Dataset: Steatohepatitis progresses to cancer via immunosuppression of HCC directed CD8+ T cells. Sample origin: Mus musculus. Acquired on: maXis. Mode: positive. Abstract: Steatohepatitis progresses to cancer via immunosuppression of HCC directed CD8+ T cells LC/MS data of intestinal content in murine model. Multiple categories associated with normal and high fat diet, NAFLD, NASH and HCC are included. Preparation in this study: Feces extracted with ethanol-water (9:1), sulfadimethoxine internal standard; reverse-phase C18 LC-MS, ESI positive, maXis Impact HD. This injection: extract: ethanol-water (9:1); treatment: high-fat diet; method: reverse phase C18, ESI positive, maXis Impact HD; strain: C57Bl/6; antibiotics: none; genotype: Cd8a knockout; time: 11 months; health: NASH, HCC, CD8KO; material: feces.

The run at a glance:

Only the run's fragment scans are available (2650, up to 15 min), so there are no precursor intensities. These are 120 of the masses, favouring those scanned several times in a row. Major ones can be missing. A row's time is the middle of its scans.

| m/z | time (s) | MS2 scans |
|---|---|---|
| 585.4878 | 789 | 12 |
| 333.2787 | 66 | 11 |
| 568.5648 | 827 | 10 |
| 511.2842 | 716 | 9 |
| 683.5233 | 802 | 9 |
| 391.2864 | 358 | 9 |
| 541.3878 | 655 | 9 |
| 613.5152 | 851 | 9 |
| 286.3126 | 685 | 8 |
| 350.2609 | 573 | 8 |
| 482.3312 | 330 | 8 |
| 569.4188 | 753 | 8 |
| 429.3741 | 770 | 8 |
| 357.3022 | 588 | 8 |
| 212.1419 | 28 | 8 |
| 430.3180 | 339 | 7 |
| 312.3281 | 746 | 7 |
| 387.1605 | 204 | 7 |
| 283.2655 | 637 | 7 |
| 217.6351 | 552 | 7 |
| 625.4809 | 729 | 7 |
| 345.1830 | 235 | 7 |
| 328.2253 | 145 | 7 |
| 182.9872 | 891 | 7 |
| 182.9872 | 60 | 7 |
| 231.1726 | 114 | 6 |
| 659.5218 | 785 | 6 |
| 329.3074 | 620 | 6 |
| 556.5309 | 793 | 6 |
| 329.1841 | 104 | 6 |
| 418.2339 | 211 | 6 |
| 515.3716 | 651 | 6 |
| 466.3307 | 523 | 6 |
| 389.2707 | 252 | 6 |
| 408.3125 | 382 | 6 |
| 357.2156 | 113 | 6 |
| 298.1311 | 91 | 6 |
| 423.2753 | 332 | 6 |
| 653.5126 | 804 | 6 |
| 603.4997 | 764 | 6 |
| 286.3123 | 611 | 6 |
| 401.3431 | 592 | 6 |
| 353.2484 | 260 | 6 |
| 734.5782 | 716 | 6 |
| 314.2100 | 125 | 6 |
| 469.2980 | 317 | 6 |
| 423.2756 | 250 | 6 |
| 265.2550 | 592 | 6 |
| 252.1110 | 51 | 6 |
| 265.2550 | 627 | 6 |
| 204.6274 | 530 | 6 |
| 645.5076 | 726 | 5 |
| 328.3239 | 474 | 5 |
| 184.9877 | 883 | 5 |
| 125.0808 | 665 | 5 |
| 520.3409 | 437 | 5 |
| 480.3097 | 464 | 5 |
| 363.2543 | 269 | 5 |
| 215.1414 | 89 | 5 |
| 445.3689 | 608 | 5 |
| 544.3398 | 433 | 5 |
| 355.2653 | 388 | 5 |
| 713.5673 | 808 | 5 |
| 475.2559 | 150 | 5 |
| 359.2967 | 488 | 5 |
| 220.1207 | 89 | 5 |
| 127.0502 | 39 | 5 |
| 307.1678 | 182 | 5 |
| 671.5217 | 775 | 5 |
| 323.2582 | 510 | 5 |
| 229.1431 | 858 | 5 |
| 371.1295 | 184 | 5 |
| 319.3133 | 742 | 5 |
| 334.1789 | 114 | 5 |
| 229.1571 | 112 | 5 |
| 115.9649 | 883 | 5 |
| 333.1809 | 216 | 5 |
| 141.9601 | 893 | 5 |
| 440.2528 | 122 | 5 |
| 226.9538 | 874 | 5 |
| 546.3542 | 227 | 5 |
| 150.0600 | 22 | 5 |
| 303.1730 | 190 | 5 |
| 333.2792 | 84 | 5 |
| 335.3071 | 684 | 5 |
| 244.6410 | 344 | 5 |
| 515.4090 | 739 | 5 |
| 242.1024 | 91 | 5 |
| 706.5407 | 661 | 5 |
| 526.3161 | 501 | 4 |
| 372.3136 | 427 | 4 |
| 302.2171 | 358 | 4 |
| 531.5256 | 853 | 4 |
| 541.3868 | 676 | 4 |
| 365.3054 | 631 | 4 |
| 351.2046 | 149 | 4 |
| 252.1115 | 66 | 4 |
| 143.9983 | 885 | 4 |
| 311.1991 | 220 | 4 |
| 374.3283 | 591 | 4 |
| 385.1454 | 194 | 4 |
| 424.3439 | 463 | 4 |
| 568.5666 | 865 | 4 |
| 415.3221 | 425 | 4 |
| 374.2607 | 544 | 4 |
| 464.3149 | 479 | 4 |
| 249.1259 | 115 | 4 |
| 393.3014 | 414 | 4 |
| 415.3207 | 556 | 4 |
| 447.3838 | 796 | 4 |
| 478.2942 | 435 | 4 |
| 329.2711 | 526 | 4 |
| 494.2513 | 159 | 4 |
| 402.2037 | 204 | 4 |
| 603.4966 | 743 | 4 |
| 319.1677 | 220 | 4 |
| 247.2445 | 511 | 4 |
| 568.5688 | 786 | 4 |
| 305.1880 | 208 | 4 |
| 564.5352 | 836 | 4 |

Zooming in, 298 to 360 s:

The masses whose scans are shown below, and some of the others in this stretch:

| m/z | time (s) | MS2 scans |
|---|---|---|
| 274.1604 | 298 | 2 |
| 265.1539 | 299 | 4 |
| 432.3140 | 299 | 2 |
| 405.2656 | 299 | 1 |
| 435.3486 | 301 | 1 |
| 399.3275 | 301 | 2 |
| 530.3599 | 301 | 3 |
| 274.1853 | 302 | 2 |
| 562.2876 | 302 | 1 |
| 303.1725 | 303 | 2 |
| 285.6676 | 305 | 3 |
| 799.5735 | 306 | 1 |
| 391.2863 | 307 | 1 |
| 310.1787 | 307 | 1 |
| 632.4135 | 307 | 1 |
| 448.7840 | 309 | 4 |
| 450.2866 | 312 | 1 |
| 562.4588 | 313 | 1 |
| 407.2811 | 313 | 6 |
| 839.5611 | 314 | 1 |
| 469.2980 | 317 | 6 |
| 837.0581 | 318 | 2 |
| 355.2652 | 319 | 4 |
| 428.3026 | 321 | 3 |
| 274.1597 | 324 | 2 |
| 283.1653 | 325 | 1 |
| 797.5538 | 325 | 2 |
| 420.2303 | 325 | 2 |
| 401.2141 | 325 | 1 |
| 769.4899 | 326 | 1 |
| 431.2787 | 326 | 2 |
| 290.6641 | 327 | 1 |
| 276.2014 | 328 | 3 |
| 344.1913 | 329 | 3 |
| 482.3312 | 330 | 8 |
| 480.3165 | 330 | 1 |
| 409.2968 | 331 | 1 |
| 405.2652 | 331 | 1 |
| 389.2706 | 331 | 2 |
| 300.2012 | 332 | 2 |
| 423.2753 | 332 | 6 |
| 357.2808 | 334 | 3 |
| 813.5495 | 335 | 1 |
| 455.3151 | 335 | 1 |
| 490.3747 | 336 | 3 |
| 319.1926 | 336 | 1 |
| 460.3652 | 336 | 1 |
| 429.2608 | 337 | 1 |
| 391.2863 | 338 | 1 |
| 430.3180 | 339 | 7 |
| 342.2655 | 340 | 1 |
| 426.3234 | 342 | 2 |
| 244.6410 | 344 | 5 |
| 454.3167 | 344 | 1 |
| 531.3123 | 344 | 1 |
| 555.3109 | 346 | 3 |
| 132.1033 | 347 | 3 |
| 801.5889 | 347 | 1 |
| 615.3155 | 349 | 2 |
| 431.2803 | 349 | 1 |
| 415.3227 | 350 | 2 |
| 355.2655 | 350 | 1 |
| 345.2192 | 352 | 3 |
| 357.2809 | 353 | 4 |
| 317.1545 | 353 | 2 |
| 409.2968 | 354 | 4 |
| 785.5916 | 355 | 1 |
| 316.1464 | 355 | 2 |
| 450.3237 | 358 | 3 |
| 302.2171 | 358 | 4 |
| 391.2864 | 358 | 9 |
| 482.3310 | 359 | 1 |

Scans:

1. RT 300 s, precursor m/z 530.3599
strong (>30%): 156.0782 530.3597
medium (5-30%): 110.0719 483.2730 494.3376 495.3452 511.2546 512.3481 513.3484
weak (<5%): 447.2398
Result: Likely formula C30H47N3O5 ([M+H]+, ion C30H48N3O5+). Class: Steroids and steroid derivatives.
Candidates for C30H47N3O5 [M+H]+, with the chance of each: His-CDCA, CC(CCC(=O)NC(Cc1cnc[nH]1)C(=O)O)C1CCC2C3C(O)CC4CC(O)CCC4(C)C3CCC12C: 0.18; His-DCA, CC(CCC(=O)NC(Cc1cnc[nH]1)C(=O)O)C1CCC2C3CCC4CC(O)CCC4(C)C3CC(O)C12C: 0.08; something else: 0.74
Annotated peaks: 110.0719 C5H8N3+; 156.0782 C6H10N3O2+; 494.3376 C30H44N3O3+ loss of 2 H2O; 512.3481 C30H46N3O4+ loss of H2O; 530.3597 C30H48N3O5+ precursor

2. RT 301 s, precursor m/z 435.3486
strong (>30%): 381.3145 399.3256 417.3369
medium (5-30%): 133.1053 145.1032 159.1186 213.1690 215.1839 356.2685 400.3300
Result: Composition C27H47O4+; not identified further. Class: Steroids and steroid derivatives.
Annotated peaks: 145.1032 C11H13+; 159.1186 C12H15+; 381.3145 C27H41O+ loss of 3 H2O; 399.3256 C27H43O2+ loss of 2 H2O; 417.3369 C27H45O3+ loss of H2O

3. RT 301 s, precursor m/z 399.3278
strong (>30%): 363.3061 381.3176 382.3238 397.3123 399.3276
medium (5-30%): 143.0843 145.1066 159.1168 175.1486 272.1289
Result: Ion formula probably C27H43O2+. Class: Steroids and steroid derivatives.
Candidates for C27H44O3 [M+H-H2O]+, with the chance of each: Calcitriol, C=C1C(=CC=C2CCCC3(C)C2CCC3C(C)CCCC(C)(C)O)CC(O)CC1O: 0.25; Secalciferol, C=C1CCC(O)CC1=CC=C1CCCC2(C)C1CCC2C(C)CCC(O)C(C)(C)O: 0.12; epoxy-7alpha-hydroxycholesterol, CC(CCC1OC1(C)C)C1CCC2C3C(O)C=C4CC(O)CCC4(C)C3CCC12C: 0.07; Tacalcitol, C=C1C(=CC=C2CCCC3(C)C2CCC3C(C)CCC(O)C(C)C)CC(O)CC1O: 0.03; something else: 0.53
Annotated peaks: 159.1168 C12H15+; 175.1486 C13H19+; 363.3061 C27H39+ loss of 2 H2O; 381.3176 C27H41O+ loss of H2O; 399.3276 C27H43O2+ precursor

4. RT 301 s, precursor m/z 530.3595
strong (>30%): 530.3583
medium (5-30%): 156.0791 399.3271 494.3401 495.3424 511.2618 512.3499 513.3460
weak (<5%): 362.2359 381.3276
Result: Tentatively His-CDCA, CC(CCC(=O)NC(Cc1cnc[nH]1)C(=O)O)C1CCC2C3C(O)CC4CC(O)CCC4(C)C3CCC12C or a related isomer (C30H47N3O5, [M+H]+). Class: Steroids and steroid derivatives.
Candidates for C30H47N3O5 [M+H]+, with the chance of each: His-CDCA, CC(CCC(=O)NC(Cc1cnc[nH]1)C(=O)O)C1CCC2C3C(O)CC4CC(O)CCC4(C)C3CCC12C: 0.20; His-DCA, CC(CCC(=O)NC(Cc1cnc[nH]1)C(=O)O)C1CCC2C3CCC4CC(O)CCC4(C)C3CC(O)C12C: 0.06; something else: 0.74
Annotated peaks: 362.2359 C21H32NO4+; 381.3276 C26H41N2+; 494.3401 C30H44N3O3+ loss of 2 H2O; 512.3499 C30H46N3O4+ loss of H2O; 530.3583 C30H48N3O5+ precursor

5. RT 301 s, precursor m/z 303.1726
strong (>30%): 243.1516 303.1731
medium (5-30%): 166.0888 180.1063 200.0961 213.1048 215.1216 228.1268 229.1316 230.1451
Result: Ion formula probably C17H23N2O3+.
Candidates for C17H22N2O3 [M+H]+, with the chance of each: CCC1=C(C)C(=O)NC1=Cc1[nH]c(C)c(CCC(=O)O)c1C: 0.09; CCC1=C(C)C(=O)NC1=Cc1[nH]c(C)c(CC(=O)OC)c1C: 0.03; something else: 0.88
Annotated peaks: 166.0888 C9H12NO2+; 213.1048 C13H13N2O+ loss of C4H10O2; 215.1216 C13H15N2O+ loss of C4H8O2; 243.1516 C15H19N2O+ loss of C2H4O2; 303.1731 C17H23N2O3+ precursor

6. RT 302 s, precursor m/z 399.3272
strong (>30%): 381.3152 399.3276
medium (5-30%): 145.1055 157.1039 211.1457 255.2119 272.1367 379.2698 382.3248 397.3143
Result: Ion formula probably C27H43O2+.

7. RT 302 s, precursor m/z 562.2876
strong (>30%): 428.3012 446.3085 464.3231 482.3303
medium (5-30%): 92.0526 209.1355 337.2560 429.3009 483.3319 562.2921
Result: Candidate ion formulas, none certain: C30H44NO7S+, score 0.10.

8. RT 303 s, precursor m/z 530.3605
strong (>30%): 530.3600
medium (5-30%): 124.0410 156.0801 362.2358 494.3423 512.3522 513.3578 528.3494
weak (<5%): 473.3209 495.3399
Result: Tentatively His-CDCA, CC(CCC(=O)NC(Cc1cnc[nH]1)C(=O)O)C1CCC2C3C(O)CC4CC(O)CCC4(C)C3CCC12C or a related isomer (C30H47N3O5, [M+H]+). Class: Steroids and steroid derivatives.
Candidates for C30H47N3O5 [M+H]+, with the chance of each: His-CDCA, CC(CCC(=O)NC(Cc1cnc[nH]1)C(=O)O)C1CCC2C3C(O)CC4CC(O)CCC4(C)C3CCC12C: 0.22; something else: 0.78
Annotated peaks: 124.0410 C6H6NO2+; 362.2358 C21H32NO4+; 494.3423 C30H44N3O3+ loss of 2 H2O; 512.3522 C30H46N3O4+ loss of H2O; 530.3600 C30H48N3O5+ precursor

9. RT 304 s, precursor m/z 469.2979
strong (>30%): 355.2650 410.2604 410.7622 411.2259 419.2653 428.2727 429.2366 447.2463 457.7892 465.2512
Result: Ion formula probably C27H42NaO5+. This ion alone may not settle the call. Some main peaks are unassigned, so the spectrum may be mixed.

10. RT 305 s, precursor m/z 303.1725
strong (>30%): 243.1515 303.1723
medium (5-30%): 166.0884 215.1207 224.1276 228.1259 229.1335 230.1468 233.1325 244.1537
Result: Likely formula C17H22N2O3 ([M+H]+, ion C17H23N2O3+).
Candidates for C17H22N2O3 [M+H]+, with the chance of each: CCC1=C(C)C(=O)NC1=Cc1[nH]c(C)c(CCC(=O)O)c1C: 0.15; CCC1=C(CC)C(=Cc2[nH]cc(CCC(=O)O)c2C)NC1=O: 0.05; CCC1=C(C)C(=O)NC1=Cc1cc(C)c(CCCC(=O)O)[nH]1: 0.03; something else: 0.77
Annotated peaks: 166.0884 C9H12NO2+; 215.1207 C13H15N2O+ loss of C4H8O2; 224.1276 C12H18NO3+ loss of C5H5N; 229.1335 C14H17N2O+ loss of C3H6O2; 233.1325 C13H17N2O2+ loss of C4H6O; 243.1515 C15H19N2O+ loss of C2H4O2

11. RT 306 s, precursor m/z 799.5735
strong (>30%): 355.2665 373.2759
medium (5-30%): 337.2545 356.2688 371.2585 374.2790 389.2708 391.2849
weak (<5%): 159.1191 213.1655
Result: Ion formula probably C48H79O9+. This ion alone may not settle the call.
Annotated peaks: 159.1191 C12H15+; 213.1655 C16H21+; 337.2545 C24H33O+; 355.2665 C24H35O2+; 371.2585 C24H35O3+; 373.2759 C24H37O3+; 389.2708 C24H37O4+; 391.2849 C24H39O4+

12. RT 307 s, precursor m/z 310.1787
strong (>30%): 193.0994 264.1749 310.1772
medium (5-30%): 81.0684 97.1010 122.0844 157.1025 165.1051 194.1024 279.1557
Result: Ion formula probably C15H24N3O4+. A better scan would help confirm this.
Annotated peaks: 97.1010 C7H13+; 157.1025 C12H13+; 165.1051 C9H13N2O+; 193.0994 C10H13N2O2+; 264.1749 C14H22N3O2+ loss of CH2O2; 310.1772 C15H24N3O4+ precursor

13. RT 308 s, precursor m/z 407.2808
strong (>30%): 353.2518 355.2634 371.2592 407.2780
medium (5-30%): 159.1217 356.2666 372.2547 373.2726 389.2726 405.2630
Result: Composition C24H39O5+; not identified further.

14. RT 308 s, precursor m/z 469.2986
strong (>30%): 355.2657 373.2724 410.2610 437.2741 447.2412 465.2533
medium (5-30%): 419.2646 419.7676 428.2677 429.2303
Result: Ion formula probably C29H41O5+. May be an in-source fragment. Some main peaks are unassigned, so the spectrum may be mixed.

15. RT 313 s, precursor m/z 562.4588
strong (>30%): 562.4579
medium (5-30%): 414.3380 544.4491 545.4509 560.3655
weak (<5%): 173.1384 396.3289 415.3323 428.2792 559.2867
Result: Precursor loses H2O to 544.4491.

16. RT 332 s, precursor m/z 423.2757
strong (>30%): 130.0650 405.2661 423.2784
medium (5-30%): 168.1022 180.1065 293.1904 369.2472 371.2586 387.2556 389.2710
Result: Composition C24H39O6+; not identified further. A better scan would help confirm this.
Annotated peaks: 293.1904 C21H25O+; 369.2472 C24H33O3+ loss of 3 H2O; 387.2556 C24H35O4+ loss of 2 H2O; 405.2661 C24H37O5+ loss of H2O; 423.2784 C24H39O6+ precursor

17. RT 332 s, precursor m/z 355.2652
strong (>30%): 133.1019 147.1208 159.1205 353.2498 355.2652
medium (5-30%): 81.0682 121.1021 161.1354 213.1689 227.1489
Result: Ion formula probably C24H35O2+.

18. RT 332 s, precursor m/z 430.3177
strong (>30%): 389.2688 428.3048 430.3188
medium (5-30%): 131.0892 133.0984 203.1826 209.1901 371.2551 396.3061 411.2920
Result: Composition C23H44NO6+; not identified further. A better scan would help confirm this.

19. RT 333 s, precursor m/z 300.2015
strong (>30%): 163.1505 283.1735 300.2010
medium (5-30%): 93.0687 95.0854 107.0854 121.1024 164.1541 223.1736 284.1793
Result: Ion formula probably C16H30NO2S+. A better scan would help confirm this.
Annotated peaks: 93.0687 C7H9+; 95.0854 C7H11+; 107.0854 C8H11+; 121.1024 C9H13+; 163.1505 C12H19+; 223.1736 C14H23O2+ loss of C2H7NS; 283.1735 C16H27O2S+ loss of NH3; 300.2010 C16H30NO2S+ precursor

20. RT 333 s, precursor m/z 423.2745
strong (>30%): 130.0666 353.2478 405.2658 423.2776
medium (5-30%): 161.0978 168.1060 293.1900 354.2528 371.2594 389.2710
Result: Composition C24H39O6+; not identified further. A better scan would help confirm this.

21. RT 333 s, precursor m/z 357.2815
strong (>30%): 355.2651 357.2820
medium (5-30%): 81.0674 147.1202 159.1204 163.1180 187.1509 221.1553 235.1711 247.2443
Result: Ion formula probably C24H37O2+.

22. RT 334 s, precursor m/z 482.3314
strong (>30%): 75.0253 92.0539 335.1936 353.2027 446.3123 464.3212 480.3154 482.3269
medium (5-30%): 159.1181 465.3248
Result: Precursor loses H2O to 464.3212, 2 H2O to 446.3123. Candidate ion formulas, none certain: C27H48NO4S+, score 0.57; C30H44NO4+, score 0.43. Top candidate: [M+H]+ of C27H47NO4S. Assuming C27H48NO4S+: fragment formulas: 464.3212 C27H46NO3S+, 446.3123 C27H44NO2S+, 159.1181 C12H15+, 92.0539 C3H10NS+.

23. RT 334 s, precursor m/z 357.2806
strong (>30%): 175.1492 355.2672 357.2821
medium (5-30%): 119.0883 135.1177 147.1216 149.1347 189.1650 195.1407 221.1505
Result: Composition C24H37O2+; not identified further.

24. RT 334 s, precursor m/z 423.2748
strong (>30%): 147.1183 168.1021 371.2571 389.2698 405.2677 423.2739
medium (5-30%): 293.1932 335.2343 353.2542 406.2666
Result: Composition C24H39O6+; not identified further. A better scan would help confirm this.
Annotated peaks: 147.1183 C11H15+; 293.1932 C21H25O+; 405.2677 C24H37O5+ loss of H2O

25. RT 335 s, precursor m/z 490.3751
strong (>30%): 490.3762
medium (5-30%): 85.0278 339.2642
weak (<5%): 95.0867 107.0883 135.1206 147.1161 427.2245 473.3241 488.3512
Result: By mass alone: 95.0867 C7H11+.

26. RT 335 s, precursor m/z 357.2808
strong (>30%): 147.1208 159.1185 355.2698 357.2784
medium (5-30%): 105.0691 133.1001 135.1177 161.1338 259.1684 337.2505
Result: Ion formula probably C24H37O2+.

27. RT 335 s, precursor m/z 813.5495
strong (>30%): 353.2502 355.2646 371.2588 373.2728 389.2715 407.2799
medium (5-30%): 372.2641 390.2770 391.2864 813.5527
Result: Ion formula probably C48H77O10+. Class: Steroids and steroid derivatives.
Annotated peaks: 353.2502 C24H33O2+; 355.2646 C24H35O2+; 371.2588 C24H35O3+; 373.2728 C24H37O3+; 389.2715 C24H37O4+; 391.2864 C24H39O4+; 813.5527 C48H77O10+ precursor

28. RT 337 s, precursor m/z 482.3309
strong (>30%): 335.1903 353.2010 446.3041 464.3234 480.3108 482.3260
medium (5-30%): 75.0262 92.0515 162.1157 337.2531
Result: Precursor loses H2O to 464.3234. Candidate ion formulas, none certain: C30H44NO4+, score 0.75. Assuming C30H44NO4+: peaks explained: 464.3234 C30H42NO3+, 446.3041 C30H40NO2+, 337.2531 C24H33O+, 92.0515 C6H6N+.

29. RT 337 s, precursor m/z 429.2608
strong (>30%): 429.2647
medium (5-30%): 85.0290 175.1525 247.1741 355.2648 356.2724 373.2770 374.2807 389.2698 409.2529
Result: Composition C24H38NaO5+; not identified further. This ion alone may not settle the call.
Annotated peaks: 85.0290 C4H5O2+; 429.2647 C24H38NaO5+ precursor

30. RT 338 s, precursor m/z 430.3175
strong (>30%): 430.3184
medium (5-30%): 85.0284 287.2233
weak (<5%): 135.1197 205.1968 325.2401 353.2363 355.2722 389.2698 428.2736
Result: Level 3: CAR 16:1;O2 | C23H43NO6 | [M+H]+.
Annotated peaks: 85.0284 C4H5O2+; 135.1197 C10H15+; 205.1968 C15H25+; 287.2233 C16H31O4+; 325.2401 C19H33O4+; 353.2363 C20H33O5+; 430.3184 C23H44NO6+ precursor

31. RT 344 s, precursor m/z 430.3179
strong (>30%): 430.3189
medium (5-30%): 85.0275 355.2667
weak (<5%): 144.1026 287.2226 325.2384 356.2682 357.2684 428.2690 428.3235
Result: Composition C23H44NO6+; not identified further. A better scan would help confirm this.

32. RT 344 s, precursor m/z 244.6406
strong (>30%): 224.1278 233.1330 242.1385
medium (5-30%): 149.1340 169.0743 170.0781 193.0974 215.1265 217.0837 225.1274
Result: Not annotated.

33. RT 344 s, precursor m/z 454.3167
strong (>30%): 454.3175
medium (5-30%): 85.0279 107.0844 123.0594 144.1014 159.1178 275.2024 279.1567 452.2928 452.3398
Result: Level 3: CAR 18:3;O2 | C25H43NO6 | [M+H]+.
Annotated peaks: 85.0279 C4H5O2+; 144.1014 C7H14NO2+; 159.1178 C12H15+; 275.2024 C18H27O2+; 454.3175 C25H44NO6+ precursor

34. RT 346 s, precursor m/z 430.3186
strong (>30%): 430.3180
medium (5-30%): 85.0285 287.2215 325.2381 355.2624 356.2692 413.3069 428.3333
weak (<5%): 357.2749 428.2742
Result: Composition C23H44NO6+; not identified further. A better scan would help confirm this.

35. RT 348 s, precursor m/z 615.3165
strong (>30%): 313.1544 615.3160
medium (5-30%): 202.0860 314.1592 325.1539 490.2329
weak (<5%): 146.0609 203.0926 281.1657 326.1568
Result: Likely Urobilinogen, CCC1=C(C)C(Cc2[nH]c(Cc3[nH]c(CC4NC(=O)C(C)=C4CC)c(C)c3CCC(=O)O)c(CCC(=O)O)c2C)NC1=O (C33H44N4O6, [M+Na]+). Class: Tetrapyrroles and derivatives.
Candidates for C33H44N4O6 [M+Na]+, with the chance of each: Urobilinogen, CCC1=C(C)C(Cc2[nH]c(Cc3[nH]c(CC4NC(=O)C(C)=C4CC)c(C)c3CCC(=O)O)c(CCC(=O)O)c2C)NC1=O: 0.71; CCC1=C(C)C(Cc2[nH]c(Cc3[nH]c(CC4NC(=O)C(CC)=C4C)c(C)c3CCC(=O)O)c(CCC(=O)O)c2C)NC1=O: 0.08; something else: 0.21
Annotated peaks: 146.0609 C9H8NO+

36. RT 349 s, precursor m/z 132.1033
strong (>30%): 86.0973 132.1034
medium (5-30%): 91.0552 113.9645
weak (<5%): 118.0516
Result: Tentatively Leucine, CC(C)CC(N)C(=O)O or a related isomer (C6H13NO2, [M+H]+). Class: Carboxylic acids and derivatives.
Annotated peaks: 86.0973 C5H12N+ loss of CH2O2; 132.1034 C6H14NO2+ precursor

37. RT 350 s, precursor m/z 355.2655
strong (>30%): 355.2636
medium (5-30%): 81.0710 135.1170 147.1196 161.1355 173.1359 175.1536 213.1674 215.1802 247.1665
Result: Ion formula probably C24H35O2+.
Annotated peaks: 81.0710 C6H9+; 135.1170 C10H15+; 147.1196 C11H15+; 161.1355 C12H17+; 213.1674 C16H21+; 215.1802 C16H23+; 355.2636 C24H35O2+ precursor

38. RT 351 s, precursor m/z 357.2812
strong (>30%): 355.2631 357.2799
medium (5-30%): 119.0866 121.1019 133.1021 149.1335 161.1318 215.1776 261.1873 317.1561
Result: Ion formula probably C24H37O2+.
Annotated peaks: 119.0866 C9H11+; 121.1019 C9H13+; 133.1021 C10H13+; 149.1335 C11H17+; 161.1318 C12H17+; 261.1873 C17H25O2+ loss of C7H12; 357.2799 C24H37O2+ precursor

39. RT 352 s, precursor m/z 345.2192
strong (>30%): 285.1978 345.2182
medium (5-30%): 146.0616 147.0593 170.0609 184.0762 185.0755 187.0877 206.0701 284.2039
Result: Likely formula C20H28N2O3 ([M+H]+, ion C20H29N2O3+).
Annotated peaks: 146.0616 C9H8NO+; 170.0609 C11H8NO+; 184.0762 C12H10NO+; 187.0877 C11H11N2O+; 284.2039 C19H26NO+ loss of CH3NO2; 285.1978 C18H25N2O+ loss of C2H4O2; 345.2182 C20H29N2O3+ precursor

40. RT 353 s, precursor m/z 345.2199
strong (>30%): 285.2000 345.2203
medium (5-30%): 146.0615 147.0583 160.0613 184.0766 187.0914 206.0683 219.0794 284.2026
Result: Likely formula C20H28N2O3 ([M+H]+, ion C20H29N2O3+). A better scan would help confirm this.
Annotated peaks: 146.0615 C9H8NO+; 147.0583 C8H7N2O+; 184.0766 C12H10NO+; 219.0794 C11H11N2O3+; 284.2026 C19H26NO+ loss of CH3NO2; 285.2000 C18H25N2O+ loss of C2H4O2; 345.2203 C20H29N2O3+ precursor

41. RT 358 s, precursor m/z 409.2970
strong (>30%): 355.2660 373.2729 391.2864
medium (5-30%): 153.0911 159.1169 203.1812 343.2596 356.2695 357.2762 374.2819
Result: [M+H]+ of C24H40O5; probably Muricholic acid, CC(CCC(=O)O)C1CCC2C3C(O)C(O)C4CC(O)CCC4(C)C3CCC12C or a near isomer.
Candidates for C24H40O5 [M+H]+, with the chance of each: Muricholic acid, CC(CCC(=O)O)C1CCC2C3C(O)C(O)C4CC(O)CCC4(C)C3CCC12C: 0.17; 3alpha,11beta,12beta-Trihydroxy-5beta-cholan-24-oic Acid, CC(CCC(=O)O)C1CCC2C3CCC4CC(O)CCC4(C)C3C(O)C(O)C12C: 0.04; 3beta,5alpha,6beta-Trihydroxycholan-24-oic Acid, CC(CCC(=O)O)C1CCC2C3CC(O)C4(O)CC(O)CCC4(C)C3CCC12C: 0.03; something else: 0.76
Annotated peaks: 153.0911 C9H13O2+; 159.1169 C12H15+; 203.1812 C15H23+; 355.2660 C24H35O2+ loss of 3 H2O; 373.2729 C24H37O3+ loss of 2 H2O; 391.2864 C24H39O4+ loss of H2O

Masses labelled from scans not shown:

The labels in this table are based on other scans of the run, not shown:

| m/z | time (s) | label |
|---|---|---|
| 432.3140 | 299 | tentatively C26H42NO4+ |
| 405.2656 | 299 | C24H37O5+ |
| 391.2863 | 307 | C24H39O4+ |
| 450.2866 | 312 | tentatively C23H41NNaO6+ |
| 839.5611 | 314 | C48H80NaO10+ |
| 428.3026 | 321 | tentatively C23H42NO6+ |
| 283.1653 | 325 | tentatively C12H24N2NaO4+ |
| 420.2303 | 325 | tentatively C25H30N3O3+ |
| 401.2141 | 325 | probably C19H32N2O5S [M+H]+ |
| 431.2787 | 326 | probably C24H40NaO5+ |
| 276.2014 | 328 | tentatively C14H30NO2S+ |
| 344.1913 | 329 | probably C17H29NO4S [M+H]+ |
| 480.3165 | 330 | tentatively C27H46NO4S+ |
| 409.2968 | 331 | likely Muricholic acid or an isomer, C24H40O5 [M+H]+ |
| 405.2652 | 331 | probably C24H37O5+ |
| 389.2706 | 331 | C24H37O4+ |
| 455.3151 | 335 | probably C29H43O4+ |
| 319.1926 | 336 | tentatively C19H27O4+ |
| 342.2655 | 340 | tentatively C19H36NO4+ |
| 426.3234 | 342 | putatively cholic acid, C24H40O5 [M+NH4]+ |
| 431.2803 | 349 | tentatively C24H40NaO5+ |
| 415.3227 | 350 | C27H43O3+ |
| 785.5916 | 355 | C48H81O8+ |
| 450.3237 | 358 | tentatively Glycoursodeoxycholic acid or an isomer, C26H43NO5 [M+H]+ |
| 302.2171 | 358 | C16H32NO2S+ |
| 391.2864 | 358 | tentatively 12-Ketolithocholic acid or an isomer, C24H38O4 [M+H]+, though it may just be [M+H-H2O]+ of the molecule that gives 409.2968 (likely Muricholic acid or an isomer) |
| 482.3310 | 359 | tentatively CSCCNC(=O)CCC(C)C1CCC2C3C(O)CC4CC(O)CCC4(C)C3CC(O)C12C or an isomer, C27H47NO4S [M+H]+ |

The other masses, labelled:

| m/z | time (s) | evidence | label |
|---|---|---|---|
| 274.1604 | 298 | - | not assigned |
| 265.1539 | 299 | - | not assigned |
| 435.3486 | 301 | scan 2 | C27H47O4+ |
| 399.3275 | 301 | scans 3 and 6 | tentatively C27H43O2+ |
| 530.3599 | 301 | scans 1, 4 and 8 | tentatively His-CDCA or an isomer, C30H47N3O5 [M+H]+ |
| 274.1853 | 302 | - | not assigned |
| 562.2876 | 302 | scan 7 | not assigned |
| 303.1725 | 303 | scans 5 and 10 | probably C17H22N2O3 [M+H]+ |
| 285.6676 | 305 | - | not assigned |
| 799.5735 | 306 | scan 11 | tentatively C48H79O9+ |
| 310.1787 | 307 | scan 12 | tentatively C15H24N3O4+ |
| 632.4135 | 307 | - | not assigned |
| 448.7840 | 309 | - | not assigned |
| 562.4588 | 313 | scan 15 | not assigned |
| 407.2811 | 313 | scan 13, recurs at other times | probably C24H39O5+ (perhaps background, or a peak's tail) |
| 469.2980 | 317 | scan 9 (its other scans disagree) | tentatively C27H42NaO5+ (the spectrum may be mixed) |
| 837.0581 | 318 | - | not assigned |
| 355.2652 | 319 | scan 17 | tentatively C24H35O2+ |
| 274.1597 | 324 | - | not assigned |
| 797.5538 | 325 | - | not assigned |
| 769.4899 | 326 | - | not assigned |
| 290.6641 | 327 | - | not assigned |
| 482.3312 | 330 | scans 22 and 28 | not assigned |
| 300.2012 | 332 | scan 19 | tentatively C16H30NO2S+ |
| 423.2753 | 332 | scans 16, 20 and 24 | probably C24H39O6+ |
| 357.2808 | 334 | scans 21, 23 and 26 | tentatively C24H37O2+ |
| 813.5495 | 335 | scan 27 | tentatively C48H77O10+ |
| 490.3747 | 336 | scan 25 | not assigned |
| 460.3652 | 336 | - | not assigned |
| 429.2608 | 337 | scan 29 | probably C24H38NaO5+ |
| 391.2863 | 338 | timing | probably [M+H-H2O]+ of the molecule that gives 426.3234 (putatively cholic acid) |
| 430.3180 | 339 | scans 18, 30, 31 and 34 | CAR 16:1;O2, C23H43NO6 [M+H]+ |
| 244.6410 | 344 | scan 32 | not assigned |
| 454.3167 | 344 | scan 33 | CAR 18:3;O2, C25H43NO6 [M+H]+ |
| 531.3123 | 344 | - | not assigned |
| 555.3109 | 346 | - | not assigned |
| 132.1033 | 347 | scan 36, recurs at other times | tentatively Leucine or an isomer, C6H13NO2 [M+H]+ (perhaps background, or a peak's tail) |
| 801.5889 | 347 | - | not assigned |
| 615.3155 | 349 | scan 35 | likely Urobilinogen, C33H44N4O6 [M+Na]+ |
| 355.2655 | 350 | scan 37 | tentatively C24H35O2+ |
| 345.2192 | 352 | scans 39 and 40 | probably C20H28N2O3 [M+H]+ |
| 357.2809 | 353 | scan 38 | tentatively C24H37O2+ |
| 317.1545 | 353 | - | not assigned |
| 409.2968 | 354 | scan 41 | likely Muricholic acid or an isomer, C24H40O5 [M+H]+ |
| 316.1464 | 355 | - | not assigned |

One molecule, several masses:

- At 342 s, 2 masses probably come from one molecule, putatively cholic acid (C24H40O5): 426.3234 [M+NH4]+ and 391.2863 [M+H-H2O]+.